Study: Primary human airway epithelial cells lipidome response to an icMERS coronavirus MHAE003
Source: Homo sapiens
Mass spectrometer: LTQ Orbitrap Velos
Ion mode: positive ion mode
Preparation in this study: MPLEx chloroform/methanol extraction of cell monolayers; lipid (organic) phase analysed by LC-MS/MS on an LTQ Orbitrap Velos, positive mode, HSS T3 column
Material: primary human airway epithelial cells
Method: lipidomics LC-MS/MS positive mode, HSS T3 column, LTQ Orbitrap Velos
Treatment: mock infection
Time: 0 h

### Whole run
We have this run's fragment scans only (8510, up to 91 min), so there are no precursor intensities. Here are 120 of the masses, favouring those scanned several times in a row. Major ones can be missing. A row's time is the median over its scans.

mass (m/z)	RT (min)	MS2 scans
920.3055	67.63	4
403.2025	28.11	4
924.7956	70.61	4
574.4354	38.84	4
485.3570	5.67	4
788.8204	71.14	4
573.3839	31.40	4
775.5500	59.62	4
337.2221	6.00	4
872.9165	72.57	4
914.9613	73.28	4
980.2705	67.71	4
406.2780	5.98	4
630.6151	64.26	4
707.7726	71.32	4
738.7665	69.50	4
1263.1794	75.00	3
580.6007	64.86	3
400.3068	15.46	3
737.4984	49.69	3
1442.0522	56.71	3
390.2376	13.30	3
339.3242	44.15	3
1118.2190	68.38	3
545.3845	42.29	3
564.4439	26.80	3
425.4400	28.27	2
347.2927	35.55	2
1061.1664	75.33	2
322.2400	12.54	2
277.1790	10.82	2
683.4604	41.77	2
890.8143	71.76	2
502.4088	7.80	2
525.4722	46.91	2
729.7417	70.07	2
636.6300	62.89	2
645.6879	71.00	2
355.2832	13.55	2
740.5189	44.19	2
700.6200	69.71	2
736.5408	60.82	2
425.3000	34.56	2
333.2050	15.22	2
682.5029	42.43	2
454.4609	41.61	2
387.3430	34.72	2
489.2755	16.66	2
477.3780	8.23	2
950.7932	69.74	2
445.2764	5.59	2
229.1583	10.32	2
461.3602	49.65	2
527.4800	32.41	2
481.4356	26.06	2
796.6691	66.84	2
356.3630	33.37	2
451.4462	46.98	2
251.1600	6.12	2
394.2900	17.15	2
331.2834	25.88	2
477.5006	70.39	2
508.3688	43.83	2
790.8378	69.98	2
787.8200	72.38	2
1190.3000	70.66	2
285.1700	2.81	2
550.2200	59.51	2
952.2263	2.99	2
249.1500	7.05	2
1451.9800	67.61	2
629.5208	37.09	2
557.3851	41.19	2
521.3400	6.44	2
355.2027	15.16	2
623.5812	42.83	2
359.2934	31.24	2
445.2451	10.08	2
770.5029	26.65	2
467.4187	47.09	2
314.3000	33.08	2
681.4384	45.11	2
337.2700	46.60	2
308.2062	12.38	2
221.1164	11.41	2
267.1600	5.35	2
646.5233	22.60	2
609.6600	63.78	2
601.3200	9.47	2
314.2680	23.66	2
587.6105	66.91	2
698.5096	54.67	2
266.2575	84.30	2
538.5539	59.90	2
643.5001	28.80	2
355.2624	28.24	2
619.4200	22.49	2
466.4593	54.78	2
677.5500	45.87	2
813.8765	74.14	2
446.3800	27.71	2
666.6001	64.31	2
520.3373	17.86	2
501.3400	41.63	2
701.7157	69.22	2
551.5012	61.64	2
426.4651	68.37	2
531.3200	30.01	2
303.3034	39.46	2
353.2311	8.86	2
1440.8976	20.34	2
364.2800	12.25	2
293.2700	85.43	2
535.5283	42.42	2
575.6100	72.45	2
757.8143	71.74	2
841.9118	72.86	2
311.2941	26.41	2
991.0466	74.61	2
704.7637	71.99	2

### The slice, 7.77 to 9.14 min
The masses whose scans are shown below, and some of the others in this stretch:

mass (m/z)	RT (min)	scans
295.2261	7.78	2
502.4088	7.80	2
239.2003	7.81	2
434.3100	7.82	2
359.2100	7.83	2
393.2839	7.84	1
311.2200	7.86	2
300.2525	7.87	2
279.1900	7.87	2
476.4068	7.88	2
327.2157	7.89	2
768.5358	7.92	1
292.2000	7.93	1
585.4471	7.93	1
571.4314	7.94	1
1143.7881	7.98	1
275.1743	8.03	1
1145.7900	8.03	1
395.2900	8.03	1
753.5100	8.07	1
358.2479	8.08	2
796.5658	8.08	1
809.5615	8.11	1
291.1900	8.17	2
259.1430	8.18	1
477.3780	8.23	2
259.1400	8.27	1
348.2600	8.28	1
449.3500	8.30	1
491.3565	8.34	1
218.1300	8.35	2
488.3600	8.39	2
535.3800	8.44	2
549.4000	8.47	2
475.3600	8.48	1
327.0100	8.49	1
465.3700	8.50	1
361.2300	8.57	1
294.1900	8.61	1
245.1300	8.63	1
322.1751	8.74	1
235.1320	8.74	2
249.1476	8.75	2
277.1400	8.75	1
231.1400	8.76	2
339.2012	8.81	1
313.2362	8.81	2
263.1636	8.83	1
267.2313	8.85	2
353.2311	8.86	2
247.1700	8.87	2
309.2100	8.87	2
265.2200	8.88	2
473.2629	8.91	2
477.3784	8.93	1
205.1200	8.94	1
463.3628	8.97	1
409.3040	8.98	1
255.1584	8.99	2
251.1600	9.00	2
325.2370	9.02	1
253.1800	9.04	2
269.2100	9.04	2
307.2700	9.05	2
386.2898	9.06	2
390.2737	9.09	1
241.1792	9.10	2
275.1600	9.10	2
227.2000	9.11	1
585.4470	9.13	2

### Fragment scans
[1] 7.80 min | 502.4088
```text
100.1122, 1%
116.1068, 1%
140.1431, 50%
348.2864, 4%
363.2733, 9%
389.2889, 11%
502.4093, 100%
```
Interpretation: Formula candidates: C28H56NO6+, score 0.80. Under C28H56NO6+: peaks explained: 389.2889 C21H41O6+, 363.2733 C19H39O6+, 140.1431 C9H18N+. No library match.

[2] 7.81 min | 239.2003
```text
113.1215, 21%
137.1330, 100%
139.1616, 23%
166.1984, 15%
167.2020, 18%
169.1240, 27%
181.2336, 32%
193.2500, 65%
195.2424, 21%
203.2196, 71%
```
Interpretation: Ion formula probably C15H27O2+. Much of the strong signal is not assigned to this ion.

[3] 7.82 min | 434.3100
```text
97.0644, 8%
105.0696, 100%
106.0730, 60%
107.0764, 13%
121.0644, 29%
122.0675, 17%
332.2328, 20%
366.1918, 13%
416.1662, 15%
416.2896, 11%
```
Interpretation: Ion formula probably C23H40N5O3+. Another ion of the same compound would help confirm this.
Peak formulas, by exact mass:
97.0644 C6H9O+
105.0696 C8H9+
121.0644 C8H9O+
332.2328 C19H30N3O2+

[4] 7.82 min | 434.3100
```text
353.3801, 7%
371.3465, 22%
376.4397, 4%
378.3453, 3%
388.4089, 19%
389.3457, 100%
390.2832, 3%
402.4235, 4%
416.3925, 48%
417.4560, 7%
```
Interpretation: Ion formula probably C23H40N5O3+. Another ion of the same compound would help confirm this. Much of the strong signal is not assigned to this ion.

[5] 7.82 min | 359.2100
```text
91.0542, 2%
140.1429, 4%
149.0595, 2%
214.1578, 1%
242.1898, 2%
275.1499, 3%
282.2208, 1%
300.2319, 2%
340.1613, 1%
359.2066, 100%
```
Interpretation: Small ions: 140.1429 C9H18N+, 91.0542 C7H7+. No formula scored well. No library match.

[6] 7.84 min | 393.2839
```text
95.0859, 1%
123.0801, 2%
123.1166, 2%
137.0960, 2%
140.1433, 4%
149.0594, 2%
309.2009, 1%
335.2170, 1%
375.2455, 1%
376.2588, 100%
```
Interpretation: Ion formula probably C21H37N4O3+.
Peak formulas, by exact mass:
376.2588 C21H34N3O3+ (NH3 lost)

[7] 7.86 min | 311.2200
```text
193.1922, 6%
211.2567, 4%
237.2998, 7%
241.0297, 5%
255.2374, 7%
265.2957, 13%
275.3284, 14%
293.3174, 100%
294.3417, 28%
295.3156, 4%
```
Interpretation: Composition C18H31O4+; not identified further. A better scan would help confirm this. Much of the strong signal is not assigned to this ion.

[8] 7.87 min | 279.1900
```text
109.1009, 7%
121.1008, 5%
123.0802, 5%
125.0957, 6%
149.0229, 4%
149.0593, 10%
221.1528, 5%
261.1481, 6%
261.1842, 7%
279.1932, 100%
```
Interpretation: Small ions: 121.1008 C9H13+, 109.1009 C8H13+. No formula scored well. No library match.

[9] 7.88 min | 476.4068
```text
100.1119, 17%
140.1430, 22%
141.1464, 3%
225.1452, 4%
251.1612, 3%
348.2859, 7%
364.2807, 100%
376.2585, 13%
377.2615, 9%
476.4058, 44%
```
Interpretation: Small ions: 140.1430 C9H18N+, 100.1119 C6H14N+. No formula scored well. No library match.

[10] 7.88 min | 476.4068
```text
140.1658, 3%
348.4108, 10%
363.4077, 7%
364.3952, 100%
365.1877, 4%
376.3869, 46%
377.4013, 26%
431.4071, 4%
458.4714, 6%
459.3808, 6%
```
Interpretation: Ion formula probably C30H54NO3+.
Peak formulas, by exact mass:
364.3952 C25H50N+
459.3808 C30H51O3+ (NH3 lost)

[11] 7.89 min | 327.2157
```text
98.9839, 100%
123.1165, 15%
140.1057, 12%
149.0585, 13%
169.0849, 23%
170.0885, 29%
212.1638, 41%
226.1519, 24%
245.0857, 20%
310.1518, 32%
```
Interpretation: Small ions: 123.1165 C9H15+. No formula scored well. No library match.

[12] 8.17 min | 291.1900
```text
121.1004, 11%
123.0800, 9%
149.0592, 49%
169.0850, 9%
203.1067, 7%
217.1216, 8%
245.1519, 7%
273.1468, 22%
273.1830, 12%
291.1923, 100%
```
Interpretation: Small ions: 121.1004 C9H13+. No formula scored well. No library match.

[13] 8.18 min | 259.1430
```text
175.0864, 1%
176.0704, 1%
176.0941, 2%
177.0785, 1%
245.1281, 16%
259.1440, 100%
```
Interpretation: Composition C15H19N2O2+; not identified further.
Peak formulas, by exact mass:
176.0704 C10H10NO2+ (C5H9N lost)
176.0941 C10H12N2O+•
245.1281 C14H17N2O2+ (CH2 lost)
259.1440 C15H19N2O2+ precursor

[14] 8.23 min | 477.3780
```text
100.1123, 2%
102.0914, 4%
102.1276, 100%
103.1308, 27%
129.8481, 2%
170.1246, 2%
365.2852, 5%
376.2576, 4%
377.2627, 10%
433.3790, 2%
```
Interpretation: Small ions: 102.1276 C6H16N+. Formula candidates: C27H49N4O3+, score 0.30. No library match.

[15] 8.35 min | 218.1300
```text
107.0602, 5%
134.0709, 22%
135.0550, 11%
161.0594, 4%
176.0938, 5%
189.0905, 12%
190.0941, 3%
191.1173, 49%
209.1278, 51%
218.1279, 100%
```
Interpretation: Ion formula probably C12H16N3O+.
Peak formulas, by exact mass:
107.0602 C6H7N2+
134.0709 C7H8N3+ (C5H8O lost)
135.0550 C7H7N2O+ (C5H9N lost)
176.0938 C10H12N2O+•
189.0905 C10H11N3O+•
191.1173 C11H15N2O+ (HCN lost)
218.1279 C12H16N3O+ precursor

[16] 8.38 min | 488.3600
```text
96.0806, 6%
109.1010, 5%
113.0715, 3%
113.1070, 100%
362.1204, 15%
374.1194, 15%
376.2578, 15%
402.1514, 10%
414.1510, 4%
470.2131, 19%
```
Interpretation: Small ions: 113.1070 C6H13N2+, 96.0806 C6H10N+. No formula scored well. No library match.

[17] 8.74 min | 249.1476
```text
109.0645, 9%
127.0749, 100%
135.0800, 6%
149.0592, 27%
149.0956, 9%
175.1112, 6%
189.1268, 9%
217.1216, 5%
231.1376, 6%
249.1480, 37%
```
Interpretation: Composition C15H21O3+; not identified further.
Peak formulas, by exact mass:
109.0645 C7H9O+
127.0749 C7H11O2+
135.0800 C9H11O+
149.0592 C9H9O2+
149.0956 C10H13O+
175.1112 C12H15O+ (C3H6O2 lost)
189.1268 C13H17O+ (C2H4O2 lost)
217.1216 C14H17O2+ (CH4O lost)
231.1376 C15H19O2+ (H2O lost)
249.1480 C15H21O3+ precursor

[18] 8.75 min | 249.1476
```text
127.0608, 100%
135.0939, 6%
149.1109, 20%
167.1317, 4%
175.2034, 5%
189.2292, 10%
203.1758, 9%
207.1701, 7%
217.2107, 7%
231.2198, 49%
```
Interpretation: Composition C15H21O3+; not identified further. A better scan would help confirm this. Much of the strong signal is not assigned to this ion.

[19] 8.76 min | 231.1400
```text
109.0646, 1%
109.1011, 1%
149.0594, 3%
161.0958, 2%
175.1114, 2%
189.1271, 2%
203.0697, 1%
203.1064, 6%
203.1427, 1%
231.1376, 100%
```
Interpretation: Composition C15H19O2+; not identified further.
Peak formulas, by exact mass:
109.0646 C7H9O+
109.1011 C8H13+
149.0594 C9H9O2+ (C6H10 lost)
161.0958 C11H13O+ (C4H6O lost)
175.1114 C12H15O+ (C3H4O lost)
189.1271 C13H17O+ (C2H2O lost)
203.1064 C13H15O2+ (C2H4 lost)
203.1427 C14H19O+ (CO lost)
231.1376 C15H19O2+ precursor

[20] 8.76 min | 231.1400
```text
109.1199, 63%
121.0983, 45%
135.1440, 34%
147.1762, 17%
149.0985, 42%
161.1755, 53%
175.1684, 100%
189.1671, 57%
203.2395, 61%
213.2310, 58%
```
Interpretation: No formula scored well. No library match.

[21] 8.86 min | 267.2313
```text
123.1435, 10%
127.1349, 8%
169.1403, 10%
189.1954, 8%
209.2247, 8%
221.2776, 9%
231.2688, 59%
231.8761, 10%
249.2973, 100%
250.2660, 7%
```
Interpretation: Ion formula probably C17H31O2+. A better scan would help confirm this. Much of the strong signal is not assigned to this ion.

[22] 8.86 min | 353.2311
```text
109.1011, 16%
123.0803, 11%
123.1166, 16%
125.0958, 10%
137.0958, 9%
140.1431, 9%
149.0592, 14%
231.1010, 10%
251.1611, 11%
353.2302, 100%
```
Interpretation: Composition C20H33O5+; not identified further.
Peak formulas, by exact mass:
109.1011 C8H13+
123.0803 C8H11O+
123.1166 C9H15+
125.0958 C8H13O+
137.0958 C9H13O+
149.0592 C9H9O2+
353.2302 C20H33O5+ precursor

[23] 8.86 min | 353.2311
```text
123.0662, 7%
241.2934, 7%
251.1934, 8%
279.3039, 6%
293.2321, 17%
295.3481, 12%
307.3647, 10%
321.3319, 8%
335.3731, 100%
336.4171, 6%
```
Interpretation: Composition C20H33O5+; not identified further. A better scan would help confirm this. Much of the strong signal is not assigned to this ion.

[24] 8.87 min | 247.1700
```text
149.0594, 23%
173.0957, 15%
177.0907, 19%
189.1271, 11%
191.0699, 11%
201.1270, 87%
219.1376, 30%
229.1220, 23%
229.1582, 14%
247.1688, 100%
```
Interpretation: Composition C16H23O2+; not identified further.
Peak formulas, by exact mass:
149.0594 C9H9O2+ (C7H14 lost)
173.0957 C12H13O+ (C4H10O lost)
177.0907 C11H13O2+ (C5H10 lost)
189.1271 C13H17O+ (C3H6O lost)
201.1270 C14H17O+ (C2H6O lost)
219.1376 C14H19O2+ (C2H4 lost)
229.1582 C16H21O+ (H2O lost)
247.1688 C16H23O2+ precursor

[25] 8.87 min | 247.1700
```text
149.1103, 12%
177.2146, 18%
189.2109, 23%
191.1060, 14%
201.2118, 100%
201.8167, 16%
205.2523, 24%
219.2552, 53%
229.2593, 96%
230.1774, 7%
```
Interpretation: Composition C16H23O2+; not identified further. A better scan would help confirm this. Much of the strong signal is not assigned to this ion.

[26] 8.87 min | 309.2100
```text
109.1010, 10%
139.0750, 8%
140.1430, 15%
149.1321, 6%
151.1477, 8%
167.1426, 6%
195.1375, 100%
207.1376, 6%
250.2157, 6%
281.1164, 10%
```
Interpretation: Small ions: 151.1477 C11H19+, 149.1321 C11H17+, 140.1430 C9H18N+, 109.1010 C8H13+. No formula scored well. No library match.

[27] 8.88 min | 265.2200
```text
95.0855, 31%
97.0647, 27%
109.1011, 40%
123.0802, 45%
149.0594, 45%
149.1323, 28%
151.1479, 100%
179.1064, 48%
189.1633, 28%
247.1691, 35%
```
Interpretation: No formula scored well. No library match.

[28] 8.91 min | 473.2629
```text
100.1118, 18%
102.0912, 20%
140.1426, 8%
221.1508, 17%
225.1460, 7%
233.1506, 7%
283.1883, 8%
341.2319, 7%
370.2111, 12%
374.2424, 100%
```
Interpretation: Small ions: 140.1426 C9H18N+, 100.1118 C6H14N+. No formula scored well. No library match.

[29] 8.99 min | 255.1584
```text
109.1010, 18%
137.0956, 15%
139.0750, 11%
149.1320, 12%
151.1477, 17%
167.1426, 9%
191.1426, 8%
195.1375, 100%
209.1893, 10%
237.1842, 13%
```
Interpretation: Likely formula C14H22O4 ([M+H]+, ion C14H23O4+).
Peak formulas, by exact mass:
109.1010 C8H13+
137.0956 C9H13O+
139.0750 C8H11O2+
149.1320 C11H17+
151.1477 C11H19+
167.1426 C11H19O+ (C3H4O3 lost)
191.1426 C13H19O+ (CH2O2 + H2O lost)
195.1375 C12H19O2+ (C2H4O2 lost)

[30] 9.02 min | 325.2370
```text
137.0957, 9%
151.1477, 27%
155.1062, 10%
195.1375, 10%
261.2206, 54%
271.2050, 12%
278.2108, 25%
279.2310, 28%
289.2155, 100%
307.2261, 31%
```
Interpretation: Composition C19H33O4+; not identified further.
Peak formulas, by exact mass:
137.0957 C9H13O+
151.1477 C11H19+
155.1062 C9H15O2+
195.1375 C12H19O2+
261.2206 C18H29O+ (CH2O2 + H2O lost)
271.2050 C19H27O+ (3 H2O lost)
279.2310 C18H31O2+ (CH2O2 lost)
289.2155 C19H29O2+ (2 H2O lost)
307.2261 C19H31O3+ (H2O lost)

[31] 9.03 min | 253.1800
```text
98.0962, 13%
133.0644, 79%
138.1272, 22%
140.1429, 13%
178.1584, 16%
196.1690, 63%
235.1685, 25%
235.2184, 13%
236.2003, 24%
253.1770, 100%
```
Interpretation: No formula scored well. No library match.

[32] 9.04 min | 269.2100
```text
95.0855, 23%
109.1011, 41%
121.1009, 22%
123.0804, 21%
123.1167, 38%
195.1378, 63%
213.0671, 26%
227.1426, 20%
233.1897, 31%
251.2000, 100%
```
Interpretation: Precursor ion composition C16H29O3+; no structure assigned.
Peak formulas, by exact mass:
95.0855 C7H11+
109.1011 C8H13+
121.1009 C9H13+
123.0804 C8H11O+
123.1167 C9H15+
195.1378 C12H19O2+ (C4H10O lost)
233.1897 C16H25O+ (2 H2O lost)
251.2000 C16H27O2+ (H2O lost)

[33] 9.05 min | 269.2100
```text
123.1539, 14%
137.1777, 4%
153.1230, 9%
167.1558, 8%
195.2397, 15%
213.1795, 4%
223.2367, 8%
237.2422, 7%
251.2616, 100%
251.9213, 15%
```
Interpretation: Composition C16H29O3+; not identified further. A better scan would help confirm this. Much of the strong signal is not assigned to this ion.

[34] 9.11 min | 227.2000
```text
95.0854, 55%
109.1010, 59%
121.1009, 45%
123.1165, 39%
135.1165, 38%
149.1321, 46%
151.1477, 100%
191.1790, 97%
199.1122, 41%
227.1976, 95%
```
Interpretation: Likely formula C14H26O2 ([M+H]+, ion C14H27O2+).
Peak formulas, by exact mass:
95.0854 C7H11+
109.1010 C8H13+
121.1009 C9H13+
123.1165 C9H15+
149.1321 C11H17+
151.1477 C11H19+ (C3H8O2 lost)
191.1790 C14H23+ (2 H2O lost)
227.1976 C14H27O2+ precursor

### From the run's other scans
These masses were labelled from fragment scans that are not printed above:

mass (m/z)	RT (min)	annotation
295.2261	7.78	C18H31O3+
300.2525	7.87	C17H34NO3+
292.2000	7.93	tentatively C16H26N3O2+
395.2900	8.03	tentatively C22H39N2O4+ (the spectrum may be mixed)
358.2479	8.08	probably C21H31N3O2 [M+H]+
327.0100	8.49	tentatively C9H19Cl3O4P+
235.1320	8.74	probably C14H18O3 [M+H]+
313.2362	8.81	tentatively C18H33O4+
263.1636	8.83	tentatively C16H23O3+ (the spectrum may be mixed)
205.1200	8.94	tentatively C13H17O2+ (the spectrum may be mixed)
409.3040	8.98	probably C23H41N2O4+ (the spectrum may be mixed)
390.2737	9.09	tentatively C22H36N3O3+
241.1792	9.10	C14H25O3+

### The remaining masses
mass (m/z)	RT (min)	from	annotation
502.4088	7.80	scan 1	unknown
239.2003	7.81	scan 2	tentatively C15H27O2+ (the spectrum may be mixed)
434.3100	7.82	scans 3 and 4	tentatively C23H40N5O3+
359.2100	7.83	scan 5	unknown
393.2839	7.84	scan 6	tentatively C21H37N4O3+
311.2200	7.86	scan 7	probably C18H31O4+ (the spectrum may be mixed)
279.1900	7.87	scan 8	unknown
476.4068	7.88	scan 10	tentatively C30H54NO3+
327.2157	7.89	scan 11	unknown
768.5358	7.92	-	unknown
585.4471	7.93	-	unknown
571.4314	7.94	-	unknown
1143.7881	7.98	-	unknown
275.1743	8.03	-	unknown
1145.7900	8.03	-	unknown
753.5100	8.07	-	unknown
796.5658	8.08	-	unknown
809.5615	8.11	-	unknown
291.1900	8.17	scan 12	unknown
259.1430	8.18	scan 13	C15H19N2O2+
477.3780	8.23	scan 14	unknown
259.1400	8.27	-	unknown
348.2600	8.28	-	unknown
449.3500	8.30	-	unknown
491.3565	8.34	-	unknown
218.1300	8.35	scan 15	tentatively C12H16N3O+
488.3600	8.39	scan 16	unknown
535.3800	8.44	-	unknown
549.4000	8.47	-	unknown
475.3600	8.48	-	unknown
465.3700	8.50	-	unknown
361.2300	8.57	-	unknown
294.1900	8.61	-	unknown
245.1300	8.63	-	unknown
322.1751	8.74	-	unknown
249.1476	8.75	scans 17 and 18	C15H21O3+
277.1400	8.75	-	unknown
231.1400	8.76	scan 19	C15H19O2+
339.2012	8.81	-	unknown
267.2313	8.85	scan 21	tentatively C17H31O2+ (the spectrum may be mixed)
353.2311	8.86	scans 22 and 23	C20H33O5+
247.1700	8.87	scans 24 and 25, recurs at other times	C16H23O2+ (perhaps background, or a peak's tail)
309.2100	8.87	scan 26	unknown
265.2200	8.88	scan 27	unknown
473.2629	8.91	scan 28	unknown
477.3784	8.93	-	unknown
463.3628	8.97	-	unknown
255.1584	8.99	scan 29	probably C14H22O4 [M+H]+
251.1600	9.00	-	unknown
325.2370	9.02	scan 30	C19H33O4+
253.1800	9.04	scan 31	unknown
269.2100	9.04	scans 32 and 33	C16H29O3+
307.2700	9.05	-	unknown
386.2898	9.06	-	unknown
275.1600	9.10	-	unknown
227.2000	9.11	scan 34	probably C14H26O2 [M+H]+
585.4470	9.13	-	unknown